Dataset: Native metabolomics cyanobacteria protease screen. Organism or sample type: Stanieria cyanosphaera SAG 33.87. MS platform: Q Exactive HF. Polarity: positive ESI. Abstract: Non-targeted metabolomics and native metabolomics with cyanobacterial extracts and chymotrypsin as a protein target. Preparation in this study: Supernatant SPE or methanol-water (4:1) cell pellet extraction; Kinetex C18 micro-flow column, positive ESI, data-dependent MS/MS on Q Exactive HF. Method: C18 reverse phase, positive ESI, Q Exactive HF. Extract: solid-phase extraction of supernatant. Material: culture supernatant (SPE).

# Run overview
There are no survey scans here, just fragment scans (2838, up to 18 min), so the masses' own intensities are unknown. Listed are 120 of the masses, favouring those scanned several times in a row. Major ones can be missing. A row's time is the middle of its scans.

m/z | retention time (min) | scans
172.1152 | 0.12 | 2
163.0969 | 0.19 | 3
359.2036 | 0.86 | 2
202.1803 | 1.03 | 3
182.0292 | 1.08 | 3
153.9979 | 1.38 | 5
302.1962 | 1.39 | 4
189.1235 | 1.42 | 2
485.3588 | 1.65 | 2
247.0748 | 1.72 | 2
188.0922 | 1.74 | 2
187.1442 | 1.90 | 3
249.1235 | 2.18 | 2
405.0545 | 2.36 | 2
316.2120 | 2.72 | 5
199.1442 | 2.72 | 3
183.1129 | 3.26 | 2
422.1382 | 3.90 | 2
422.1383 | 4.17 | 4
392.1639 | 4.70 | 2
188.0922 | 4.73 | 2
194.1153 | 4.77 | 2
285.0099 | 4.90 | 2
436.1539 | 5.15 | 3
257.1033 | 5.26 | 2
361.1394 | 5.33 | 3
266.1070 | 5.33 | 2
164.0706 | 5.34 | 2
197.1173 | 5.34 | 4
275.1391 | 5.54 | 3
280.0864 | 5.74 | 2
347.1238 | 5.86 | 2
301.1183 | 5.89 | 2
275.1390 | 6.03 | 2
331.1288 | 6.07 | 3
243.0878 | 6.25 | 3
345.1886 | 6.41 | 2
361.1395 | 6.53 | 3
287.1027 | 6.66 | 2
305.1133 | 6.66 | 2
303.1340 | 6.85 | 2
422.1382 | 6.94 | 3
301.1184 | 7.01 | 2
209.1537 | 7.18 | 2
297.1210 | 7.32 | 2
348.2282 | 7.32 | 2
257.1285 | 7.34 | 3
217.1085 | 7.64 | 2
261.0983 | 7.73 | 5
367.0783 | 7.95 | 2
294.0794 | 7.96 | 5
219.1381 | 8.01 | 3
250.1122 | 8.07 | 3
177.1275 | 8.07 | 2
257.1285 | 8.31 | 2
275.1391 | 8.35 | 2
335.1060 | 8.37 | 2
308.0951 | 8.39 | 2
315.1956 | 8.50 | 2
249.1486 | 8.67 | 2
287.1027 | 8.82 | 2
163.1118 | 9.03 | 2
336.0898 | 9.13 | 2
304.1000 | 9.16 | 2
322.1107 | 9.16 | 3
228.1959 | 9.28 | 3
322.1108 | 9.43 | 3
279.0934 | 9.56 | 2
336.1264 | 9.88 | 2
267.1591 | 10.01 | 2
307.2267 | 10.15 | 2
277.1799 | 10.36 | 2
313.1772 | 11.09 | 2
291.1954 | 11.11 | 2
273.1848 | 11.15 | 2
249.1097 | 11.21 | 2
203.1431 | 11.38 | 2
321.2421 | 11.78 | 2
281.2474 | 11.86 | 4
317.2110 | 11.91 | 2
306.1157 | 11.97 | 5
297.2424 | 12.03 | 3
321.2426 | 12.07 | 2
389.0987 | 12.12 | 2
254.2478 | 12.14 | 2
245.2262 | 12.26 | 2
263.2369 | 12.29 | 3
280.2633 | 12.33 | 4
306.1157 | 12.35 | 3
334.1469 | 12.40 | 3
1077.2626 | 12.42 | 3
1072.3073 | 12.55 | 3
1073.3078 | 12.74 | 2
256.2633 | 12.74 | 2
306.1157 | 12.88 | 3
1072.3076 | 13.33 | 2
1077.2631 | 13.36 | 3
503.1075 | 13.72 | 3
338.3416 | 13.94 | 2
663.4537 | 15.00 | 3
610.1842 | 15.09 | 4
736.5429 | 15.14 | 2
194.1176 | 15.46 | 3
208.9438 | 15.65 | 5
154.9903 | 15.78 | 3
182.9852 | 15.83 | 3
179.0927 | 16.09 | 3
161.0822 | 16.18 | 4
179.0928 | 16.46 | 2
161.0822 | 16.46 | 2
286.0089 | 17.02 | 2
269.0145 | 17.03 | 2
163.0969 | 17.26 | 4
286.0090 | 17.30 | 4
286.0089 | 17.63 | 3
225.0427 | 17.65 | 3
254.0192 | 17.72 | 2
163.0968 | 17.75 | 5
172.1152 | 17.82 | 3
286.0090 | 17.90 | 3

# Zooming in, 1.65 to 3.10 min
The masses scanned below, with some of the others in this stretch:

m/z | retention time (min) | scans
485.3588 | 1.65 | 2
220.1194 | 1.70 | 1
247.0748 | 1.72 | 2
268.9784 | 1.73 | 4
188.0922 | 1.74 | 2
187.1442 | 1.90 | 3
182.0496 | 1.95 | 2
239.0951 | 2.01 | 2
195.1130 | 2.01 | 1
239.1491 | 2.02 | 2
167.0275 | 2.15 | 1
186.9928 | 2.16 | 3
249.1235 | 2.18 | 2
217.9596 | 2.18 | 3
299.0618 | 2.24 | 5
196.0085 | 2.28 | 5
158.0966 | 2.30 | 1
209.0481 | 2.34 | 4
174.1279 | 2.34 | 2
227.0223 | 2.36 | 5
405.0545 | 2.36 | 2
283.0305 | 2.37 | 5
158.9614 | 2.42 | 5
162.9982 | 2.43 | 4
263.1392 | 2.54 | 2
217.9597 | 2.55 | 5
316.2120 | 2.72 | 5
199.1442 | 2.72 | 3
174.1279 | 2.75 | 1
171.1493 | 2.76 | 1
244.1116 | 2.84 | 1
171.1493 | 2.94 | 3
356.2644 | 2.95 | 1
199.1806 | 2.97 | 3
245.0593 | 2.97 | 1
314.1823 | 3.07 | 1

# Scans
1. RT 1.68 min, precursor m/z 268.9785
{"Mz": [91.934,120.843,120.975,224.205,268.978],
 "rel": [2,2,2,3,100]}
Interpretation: Reads as inorganic or metal-containing ion. Confidence 0.65.

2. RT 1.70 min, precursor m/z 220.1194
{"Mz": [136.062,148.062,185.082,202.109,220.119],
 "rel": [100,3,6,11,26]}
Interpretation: The ion is C10H14N5O+. Confidence 1.00.
Assigned peaks: 220.119 precursor; 202.109 C10H12N5+; 185.082 C10H9N4+; 136.062 C5H6N5+

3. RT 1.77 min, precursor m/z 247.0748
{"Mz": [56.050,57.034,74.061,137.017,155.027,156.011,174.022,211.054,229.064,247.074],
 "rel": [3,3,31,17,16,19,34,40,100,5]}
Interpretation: C9H15N2O4S+; most likely C9H14N2O4S as [M+H]+. No structure assigned. Confidence 0.93. Class: Azoles.
Assigned peaks: 247.074 precursor; 229.064 C9H13N2O3S+; 211.054 C9H11N2O2S+; 174.022 C6H8NO3S+; 156.011 C6H6NO2S+; 155.027 C6H7N2OS+; 137.017 C6H5N2S+; 74.061 C3H8NO+
Chance of each structure for C9H14N2O4S [M+H]+: CC(O)c1nc(C(=O)NC(CO)CO)cs1 (in silico) 0.10; something else 0.90

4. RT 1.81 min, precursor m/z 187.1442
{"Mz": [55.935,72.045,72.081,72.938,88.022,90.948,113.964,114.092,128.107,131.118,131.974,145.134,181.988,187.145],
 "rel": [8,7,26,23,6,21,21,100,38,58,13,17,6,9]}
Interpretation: C9H19N2O2+; most likely C9H18N2O2 as [M+H]+. No structure assigned. Confidence 0.94. Class: Carboxylic acids and derivatives.
Assigned peaks: 187.145 precursor; 145.134 C7H17N2O+; 131.118 C6H15N2O+; 128.107 C7H14NO+; 114.092 C6H12NO+; 72.081 C4H10N+; 72.045 C3H6NO+
Chance of each structure for C9H18N2O2 [M+H]+: N-(4-acetamidobutyl)propanamide, CCC(=O)NCCCCNC(C)=O (in silico) 0.23; something else 0.77

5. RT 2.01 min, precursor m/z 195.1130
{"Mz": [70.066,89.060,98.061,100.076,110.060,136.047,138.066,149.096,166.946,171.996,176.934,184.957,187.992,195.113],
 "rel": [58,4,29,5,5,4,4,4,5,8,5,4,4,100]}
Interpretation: The ion is C10H15N2O2+. Confidence 1.00.
Assigned peaks: 195.113 precursor; 110.060 C6H8NO+; 100.076 C5H10NO+; 98.061 C5H8NO+; 70.066 C4H8N+

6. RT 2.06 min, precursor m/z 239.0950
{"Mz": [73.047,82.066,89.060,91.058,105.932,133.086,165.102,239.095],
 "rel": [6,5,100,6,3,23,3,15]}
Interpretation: Ranked ion formulas (unconfirmed): C9H19O5S+, score 0.62. Top candidate: [M+H]+ of C9H18O5S. If C9H19O5S+: assigned product ions: 133.086 C6H13O3+, 91.058 C4H11S+, 89.060 C4H9O2+. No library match.

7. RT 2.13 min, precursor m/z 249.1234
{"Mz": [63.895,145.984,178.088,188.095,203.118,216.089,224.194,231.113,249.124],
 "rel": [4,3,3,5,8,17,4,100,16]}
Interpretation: C13H17N2O3+; most likely C13H16N2O3 as [M+H]+. No structure assigned. Confidence 0.88.
Assigned peaks: 249.124 precursor; 231.113 C13H15N2O2+; 216.089 C12H12N2O2+•; 203.118 C12H15N2O+
Chance of each structure for C13H16N2O3 [M+H]+: Cc1c(N)c(O)c2c(C)c3n(c2c1O)CCC3O 0.05; Cc1c(CO)c2c(n1C)C(=O)C=C(N(C)C)C2=O 0.05; CC1=C(N2CC2)C(=O)C(CCO)=C(N2CC2)C1=O 0.03; something else 0.87

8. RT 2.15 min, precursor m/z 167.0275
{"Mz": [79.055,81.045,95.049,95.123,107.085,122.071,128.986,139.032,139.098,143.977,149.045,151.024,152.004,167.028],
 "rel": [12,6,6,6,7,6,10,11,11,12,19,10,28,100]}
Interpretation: Precursor loses CO to 139.032. Small ions: 81.045 C4H5N2+, 79.055 C6H7+. No confident formula. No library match.

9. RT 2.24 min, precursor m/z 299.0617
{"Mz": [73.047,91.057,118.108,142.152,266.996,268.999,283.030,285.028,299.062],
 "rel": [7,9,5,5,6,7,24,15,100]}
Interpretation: Reads as metal adduct ion. Confidence 0.52.

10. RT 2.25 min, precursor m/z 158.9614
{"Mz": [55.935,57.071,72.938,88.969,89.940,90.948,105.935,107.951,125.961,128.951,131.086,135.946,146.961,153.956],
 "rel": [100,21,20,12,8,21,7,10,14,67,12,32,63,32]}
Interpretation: Reads as salt cluster ion. Confidence 0.80.

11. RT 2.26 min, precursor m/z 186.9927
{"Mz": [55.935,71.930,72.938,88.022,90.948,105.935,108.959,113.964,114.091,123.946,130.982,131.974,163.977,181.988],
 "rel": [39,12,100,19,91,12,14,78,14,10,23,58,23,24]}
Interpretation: Reads as inorganic or metal-containing ion. Confidence 0.80.

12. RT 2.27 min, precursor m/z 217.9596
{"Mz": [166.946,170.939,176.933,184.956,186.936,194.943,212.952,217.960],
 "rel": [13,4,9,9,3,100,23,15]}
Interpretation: Reads as inorganic or metal-containing ion. Confidence 0.80.

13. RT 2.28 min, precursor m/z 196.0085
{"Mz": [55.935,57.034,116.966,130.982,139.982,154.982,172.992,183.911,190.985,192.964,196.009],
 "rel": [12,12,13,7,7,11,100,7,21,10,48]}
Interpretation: Reads as inorganic or metal-containing ion. Confidence 0.80.

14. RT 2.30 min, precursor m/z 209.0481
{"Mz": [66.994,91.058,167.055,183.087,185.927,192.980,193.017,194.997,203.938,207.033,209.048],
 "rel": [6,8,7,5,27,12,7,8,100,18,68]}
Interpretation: Reads as inorganic or metal-containing ion. A better scan would help confirm this. Confidence 0.78.

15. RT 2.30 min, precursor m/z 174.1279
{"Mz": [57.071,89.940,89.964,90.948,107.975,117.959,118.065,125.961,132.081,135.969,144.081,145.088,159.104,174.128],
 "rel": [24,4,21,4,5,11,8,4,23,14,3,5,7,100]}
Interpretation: [M+H]+ of C12H15N; best candidate, uncertain: 2,2,4-Trimethyl-1,2-dihydroquinoline, CC1=CC(C)(C)Nc2ccccc21. Confidence 0.64.
Assigned peaks: 174.128 precursor; 159.104 C11H13N+•; 145.088 C10H11N+•; 144.081 C10H10N+; 132.081 C9H10N+; 118.065 C8H8N+; 57.071 C4H9+
Chance of each structure for C12H15N [M+H]+: 2,2,4-Trimethyl-1,2-dihydroquinoline, CC1=CC(C)(C)Nc2ccccc21 0.64; 3-tert-butyl-1H-indole, CC(C)(C)c1c[nH]c2ccccc12 0.06; 2-tert-butyl-3H-indole, CC(C)(C)C1=Nc2ccccc2C1 0.04; something else 0.26

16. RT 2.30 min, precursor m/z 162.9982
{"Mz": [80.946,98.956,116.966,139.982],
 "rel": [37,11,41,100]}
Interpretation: Reads as inorganic or metal-containing ion. Confidence 0.80.

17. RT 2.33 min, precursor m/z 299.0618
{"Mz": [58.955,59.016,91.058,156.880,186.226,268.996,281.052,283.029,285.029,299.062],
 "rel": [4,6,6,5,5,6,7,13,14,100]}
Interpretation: Reads as metal adduct ion. Confidence 0.52.

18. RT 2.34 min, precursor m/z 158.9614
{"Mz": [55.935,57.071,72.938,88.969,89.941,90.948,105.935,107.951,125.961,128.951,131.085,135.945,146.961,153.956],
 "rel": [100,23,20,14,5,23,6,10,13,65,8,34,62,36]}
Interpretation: Reads as salt cluster ion. Confidence 0.80.

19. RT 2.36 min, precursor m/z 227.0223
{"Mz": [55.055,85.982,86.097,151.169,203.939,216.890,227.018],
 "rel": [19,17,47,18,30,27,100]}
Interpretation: Reads as inorganic or metal-containing ion. A better scan would help confirm this. Confidence 0.78.

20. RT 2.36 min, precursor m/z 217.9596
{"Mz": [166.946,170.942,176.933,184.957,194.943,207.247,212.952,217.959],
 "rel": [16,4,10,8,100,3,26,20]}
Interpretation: Reads as inorganic or metal-containing ion. Confidence 0.80.

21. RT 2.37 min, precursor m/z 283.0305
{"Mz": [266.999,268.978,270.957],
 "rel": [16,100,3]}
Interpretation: Reads as inorganic or metal-containing ion. Confidence 0.80.

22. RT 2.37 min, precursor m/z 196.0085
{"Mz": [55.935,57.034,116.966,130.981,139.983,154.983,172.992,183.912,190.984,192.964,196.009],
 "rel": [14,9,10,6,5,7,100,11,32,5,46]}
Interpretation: Reads as inorganic or metal-containing ion. Confidence 0.80.

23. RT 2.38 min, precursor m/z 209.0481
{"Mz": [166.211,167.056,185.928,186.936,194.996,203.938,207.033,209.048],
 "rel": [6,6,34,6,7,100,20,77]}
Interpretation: Reads as inorganic or metal-containing ion. Confidence 0.80.

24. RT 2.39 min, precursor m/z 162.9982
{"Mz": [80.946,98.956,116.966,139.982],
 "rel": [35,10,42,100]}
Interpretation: Reads as inorganic or metal-containing ion. Confidence 0.80.

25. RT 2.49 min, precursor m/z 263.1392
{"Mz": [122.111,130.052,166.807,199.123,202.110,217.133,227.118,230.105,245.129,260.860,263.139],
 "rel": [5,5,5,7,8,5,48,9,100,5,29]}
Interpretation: C14H19N2O3+; most likely C14H18N2O3 as [M+H]+. No structure assigned. Confidence 0.82.
Assigned peaks: 263.139 precursor; 245.129 C14H17N2O2+; 227.118 C14H15N2O+; 217.133 C13H17N2O+; 199.123 C13H15N2+
Chance of each structure for C14H18N2O3 [M+H]+: Cc1cc2ncc(CC(O)C(O)CO)nc2cc1C (in silico) 0.05; Cc1cc2nc(C3CC(O)C(CO)O3)[nH]c2cc1C (in silico) 0.04; Cc1ncnc2c1CC=C2C1CC(CO)C(O)C1O 0.03; something else 0.88

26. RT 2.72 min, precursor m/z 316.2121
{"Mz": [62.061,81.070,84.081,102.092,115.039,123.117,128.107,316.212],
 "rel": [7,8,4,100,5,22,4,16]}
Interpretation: C16H30NO5+; most likely C16H29NO5 as [M+H]+. No structure assigned. Confidence 0.91.
Assigned peaks: 316.212 precursor; 123.117 C9H15+; 115.039 C5H7O3+; 102.092 C5H12NO+; 81.070 C6H9+; 62.061 C2H8NO+
Chance of each structure for C16H29NO5 [M+H]+: COC(=O)CCC(=O)OCCN1C(C)(C)CC(O)CC1(C)C 0.11; CC1(C)CC(OC(=O)CCCC(=O)O)CC(C)(C)N1CCO (in silico) 0.03; COC(=O)CCC(=O)OC1CC(C)(C)N(CCO)C(C)(C)C1 (in silico) 0.03; something else 0.83

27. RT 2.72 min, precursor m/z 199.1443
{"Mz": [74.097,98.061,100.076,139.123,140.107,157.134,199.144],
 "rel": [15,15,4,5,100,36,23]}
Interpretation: The ion is C10H19N2O2+. Confidence 1.00.
Assigned peaks: 199.144 precursor; 157.134 C8H17N2O+; 140.107 C8H14NO+; 139.123 C8H15N2+; 100.076 C5H10NO+; 98.061 C5H8NO+; 74.097 C4H12N+

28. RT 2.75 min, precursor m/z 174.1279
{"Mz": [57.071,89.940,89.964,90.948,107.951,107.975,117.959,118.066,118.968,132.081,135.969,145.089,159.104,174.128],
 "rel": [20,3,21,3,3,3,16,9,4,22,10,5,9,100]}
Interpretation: [M+H]+ of C12H15N; best candidate, uncertain: 2,2,4-Trimethyl-1,2-dihydroquinoline, CC1=CC(C)(C)Nc2ccccc21.

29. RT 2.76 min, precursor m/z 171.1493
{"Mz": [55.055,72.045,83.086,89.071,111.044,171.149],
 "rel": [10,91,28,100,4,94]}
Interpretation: C9H19N2O+; most likely C9H18N2O as [M+H]+. No structure assigned. Confidence 0.90.
Assigned peaks: 171.149 precursor; 89.071 C3H9N2O+; 83.086 C6H11+; 72.045 C3H6NO+; 55.055 C4H7+
Chance of each structure for C9H18N2O [M+H]+: 3-Cyclohexyl-1,1-dimethylurea, CN(C)C(=O)NC1CCCCC1 0.28; something else 0.72

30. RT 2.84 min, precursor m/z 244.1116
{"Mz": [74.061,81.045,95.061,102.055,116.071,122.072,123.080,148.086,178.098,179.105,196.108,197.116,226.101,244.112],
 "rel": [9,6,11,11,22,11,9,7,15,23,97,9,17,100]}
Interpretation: Ion formula probably C10H18N3O2S+. Confidence 0.61.
Assigned peaks: 244.112 precursor; 226.101 C10H16N3OS+; 196.108 C9H14N3O2+; 179.105 C9H13N3O+•; 178.098 C9H12N3O+; 148.086 C8H10N3+; 122.072 C6H8N3+; 116.071 C5H10NO2+; 102.055 C4H8NO2+; 95.061 C5H7N2+; 81.045 C4H5N2+; 74.061 C3H8NO+

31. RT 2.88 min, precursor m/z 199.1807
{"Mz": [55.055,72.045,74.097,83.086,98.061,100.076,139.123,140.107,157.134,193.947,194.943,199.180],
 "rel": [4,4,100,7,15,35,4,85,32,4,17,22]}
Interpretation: [M+H]+ of C11H22N2O; best candidate, uncertain: 3-cyclohexyl-1,1-diethylurea, CCN(CC)C(=O)NC1CCCCC1. Confidence 0.56.
Assigned peaks: 199.180 precursor; 157.134 C8H17N2O+; 140.107 C8H14NO+; 139.123 C8H15N2+; 100.076 C5H10NO+; 98.061 C5H8NO+; 83.086 C6H11+; 74.097 C4H12N+
Chance of each structure for C11H22N2O [M+H]+: 3-cyclohexyl-1,1-diethylurea, CCN(CC)C(=O)NC1CCCCC1 0.56; something else 0.44

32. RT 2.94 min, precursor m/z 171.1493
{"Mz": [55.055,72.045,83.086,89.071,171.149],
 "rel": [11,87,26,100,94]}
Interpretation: C9H19N2O+; most likely C9H18N2O as [M+H]+. No structure assigned. Confidence 0.91.
Assigned peaks: 171.149 precursor; 89.071 C3H9N2O+; 83.086 C6H11+; 72.045 C3H6NO+; 55.055 C4H7+
Chance of each structure for C9H18N2O [M+H]+: 3-Cyclohexyl-1,1-dimethylurea, CN(C)C(=O)NC1CCCCC1 0.28; something else 0.72

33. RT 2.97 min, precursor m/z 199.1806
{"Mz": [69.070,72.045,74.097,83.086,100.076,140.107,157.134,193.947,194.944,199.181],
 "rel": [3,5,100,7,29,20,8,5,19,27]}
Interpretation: C11H23N2O+; most likely C11H22N2O as [M+H]+. No structure assigned. Confidence 0.93. Class: Organic carbonic acids and derivatives.
Assigned peaks: 199.181 precursor; 157.134 C8H17N2O+; 140.107 C8H14NO+; 100.076 C5H10NO+; 83.086 C6H11+; 74.097 C4H12N+; 72.045 C3H6NO+
Chance of each structure for C11H22N2O [M+H]+: 3-cyclohexyl-1,1-diethylurea, CCN(CC)C(=O)NC1CCCCC1 0.20; something else 0.80

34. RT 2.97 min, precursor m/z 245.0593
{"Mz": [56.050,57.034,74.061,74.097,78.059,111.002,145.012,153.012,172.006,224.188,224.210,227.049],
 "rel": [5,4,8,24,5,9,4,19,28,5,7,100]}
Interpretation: C9H13N2O4S+; most likely C9H12N2O4S as [M+H]+. No structure assigned. Confidence 0.97. Class: Azoles.
Assigned peaks: 227.049 C9H11N2O3S+; 172.006 C6H6NO3S+; 153.012 C6H5N2OS+; 111.002 C4H3N2S+; 74.061 C3H8NO+; 56.050 C3H6N+

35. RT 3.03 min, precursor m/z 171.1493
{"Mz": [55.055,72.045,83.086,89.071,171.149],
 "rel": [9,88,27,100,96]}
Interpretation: C9H19N2O+; most likely C9H18N2O as [M+H]+. No structure assigned. Confidence 0.90.
Assigned peaks: 171.149 precursor; 89.071 C3H9N2O+; 83.086 C6H11+; 72.045 C3H6NO+; 55.055 C4H7+
Chance of each structure for C9H18N2O [M+H]+: 3-Cyclohexyl-1,1-dimethylurea, CN(C)C(=O)NC1CCCCC1 0.28; something else 0.72

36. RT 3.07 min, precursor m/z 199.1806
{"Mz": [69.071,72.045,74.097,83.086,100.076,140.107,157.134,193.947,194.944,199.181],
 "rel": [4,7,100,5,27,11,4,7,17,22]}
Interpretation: C11H23N2O+; most likely C11H22N2O as [M+H]+. No structure assigned. Confidence 0.93. Class: Organic carbonic acids and derivatives.
Assigned peaks: 199.181 precursor; 140.107 C8H14NO+; 100.076 C5H10NO+; 83.086 C6H11+; 74.097 C4H12N+; 72.045 C3H6NO+
Chance of each structure for C11H22N2O [M+H]+: 3-cyclohexyl-1,1-diethylurea, CCN(CC)C(=O)NC1CCCCC1 0.20; something else 0.80

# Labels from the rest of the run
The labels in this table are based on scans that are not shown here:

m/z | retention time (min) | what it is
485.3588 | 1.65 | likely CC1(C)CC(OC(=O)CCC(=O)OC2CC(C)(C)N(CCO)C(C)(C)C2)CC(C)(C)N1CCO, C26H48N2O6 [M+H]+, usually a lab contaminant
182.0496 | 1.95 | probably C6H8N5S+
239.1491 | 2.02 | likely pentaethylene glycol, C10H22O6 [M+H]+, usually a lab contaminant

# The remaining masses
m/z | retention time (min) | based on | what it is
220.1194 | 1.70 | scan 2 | C10H14N5O+
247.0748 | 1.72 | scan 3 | probably C9H14N2O4S [M+H]+
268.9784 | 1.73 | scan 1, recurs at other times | probably an inorganic or metal-containing ion (perhaps background, or a peak's tail)
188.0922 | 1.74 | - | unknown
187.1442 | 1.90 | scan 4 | probably C9H18N2O2 [M+H]+
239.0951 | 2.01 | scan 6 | unknown
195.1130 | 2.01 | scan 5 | C10H15N2O2+
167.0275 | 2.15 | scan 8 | unknown
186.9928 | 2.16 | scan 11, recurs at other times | probably an inorganic or metal-containing ion (perhaps background, or a peak's tail)
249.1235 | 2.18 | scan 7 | probably C13H16N2O3 [M+H]+
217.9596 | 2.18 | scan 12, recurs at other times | probably an inorganic or metal-containing ion (perhaps background, or a peak's tail)
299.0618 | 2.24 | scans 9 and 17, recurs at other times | probably a metal adduct ion (perhaps background, or a peak's tail)
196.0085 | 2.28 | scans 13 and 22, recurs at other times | probably an inorganic or metal-containing ion (perhaps background, or a peak's tail)
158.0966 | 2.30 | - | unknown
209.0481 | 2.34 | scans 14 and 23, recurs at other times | probably an inorganic or metal-containing ion (perhaps background, or a peak's tail)
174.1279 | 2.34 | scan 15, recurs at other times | tentatively 2,2,4-Trimethyl-1,2-dihydroquinoline, C12H15N [M+H]+, usually a lab contaminant (perhaps background, or a peak's tail)
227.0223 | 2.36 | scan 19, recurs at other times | probably an inorganic or metal-containing ion (perhaps background, or a peak's tail)
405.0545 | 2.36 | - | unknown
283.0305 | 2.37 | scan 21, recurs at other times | probably an inorganic or metal-containing ion (perhaps background, or a peak's tail)
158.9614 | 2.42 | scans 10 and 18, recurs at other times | probably a salt cluster ion (perhaps background, or a peak's tail)
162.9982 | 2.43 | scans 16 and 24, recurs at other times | probably an inorganic or metal-containing ion (perhaps background, or a peak's tail)
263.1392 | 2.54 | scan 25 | probably C14H18N2O3 [M+H]+
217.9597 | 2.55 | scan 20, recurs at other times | probably an inorganic or metal-containing ion (perhaps background, or a peak's tail)
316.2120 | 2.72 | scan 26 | probably C16H29NO5 [M+H]+
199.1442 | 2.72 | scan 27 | C10H19N2O2+
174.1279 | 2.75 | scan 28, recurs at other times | tentatively 2,2,4-Trimethyl-1,2-dihydroquinoline, C12H15N [M+H]+, usually a lab contaminant (perhaps background, or a peak's tail)
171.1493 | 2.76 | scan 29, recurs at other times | probably C9H18N2O [M+H]+ (perhaps background, or a peak's tail)
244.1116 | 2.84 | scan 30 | tentatively C10H18N3O2S+
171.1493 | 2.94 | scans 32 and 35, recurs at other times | probably C9H18N2O [M+H]+ (perhaps background, or a peak's tail)
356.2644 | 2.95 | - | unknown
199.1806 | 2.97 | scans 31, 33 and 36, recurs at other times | tentatively 3-cyclohexyl-1,1-diethylurea, C11H22N2O [M+H]+ (perhaps background, or a peak's tail)
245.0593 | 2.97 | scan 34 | probably C9H12N2O4S [M+H]+
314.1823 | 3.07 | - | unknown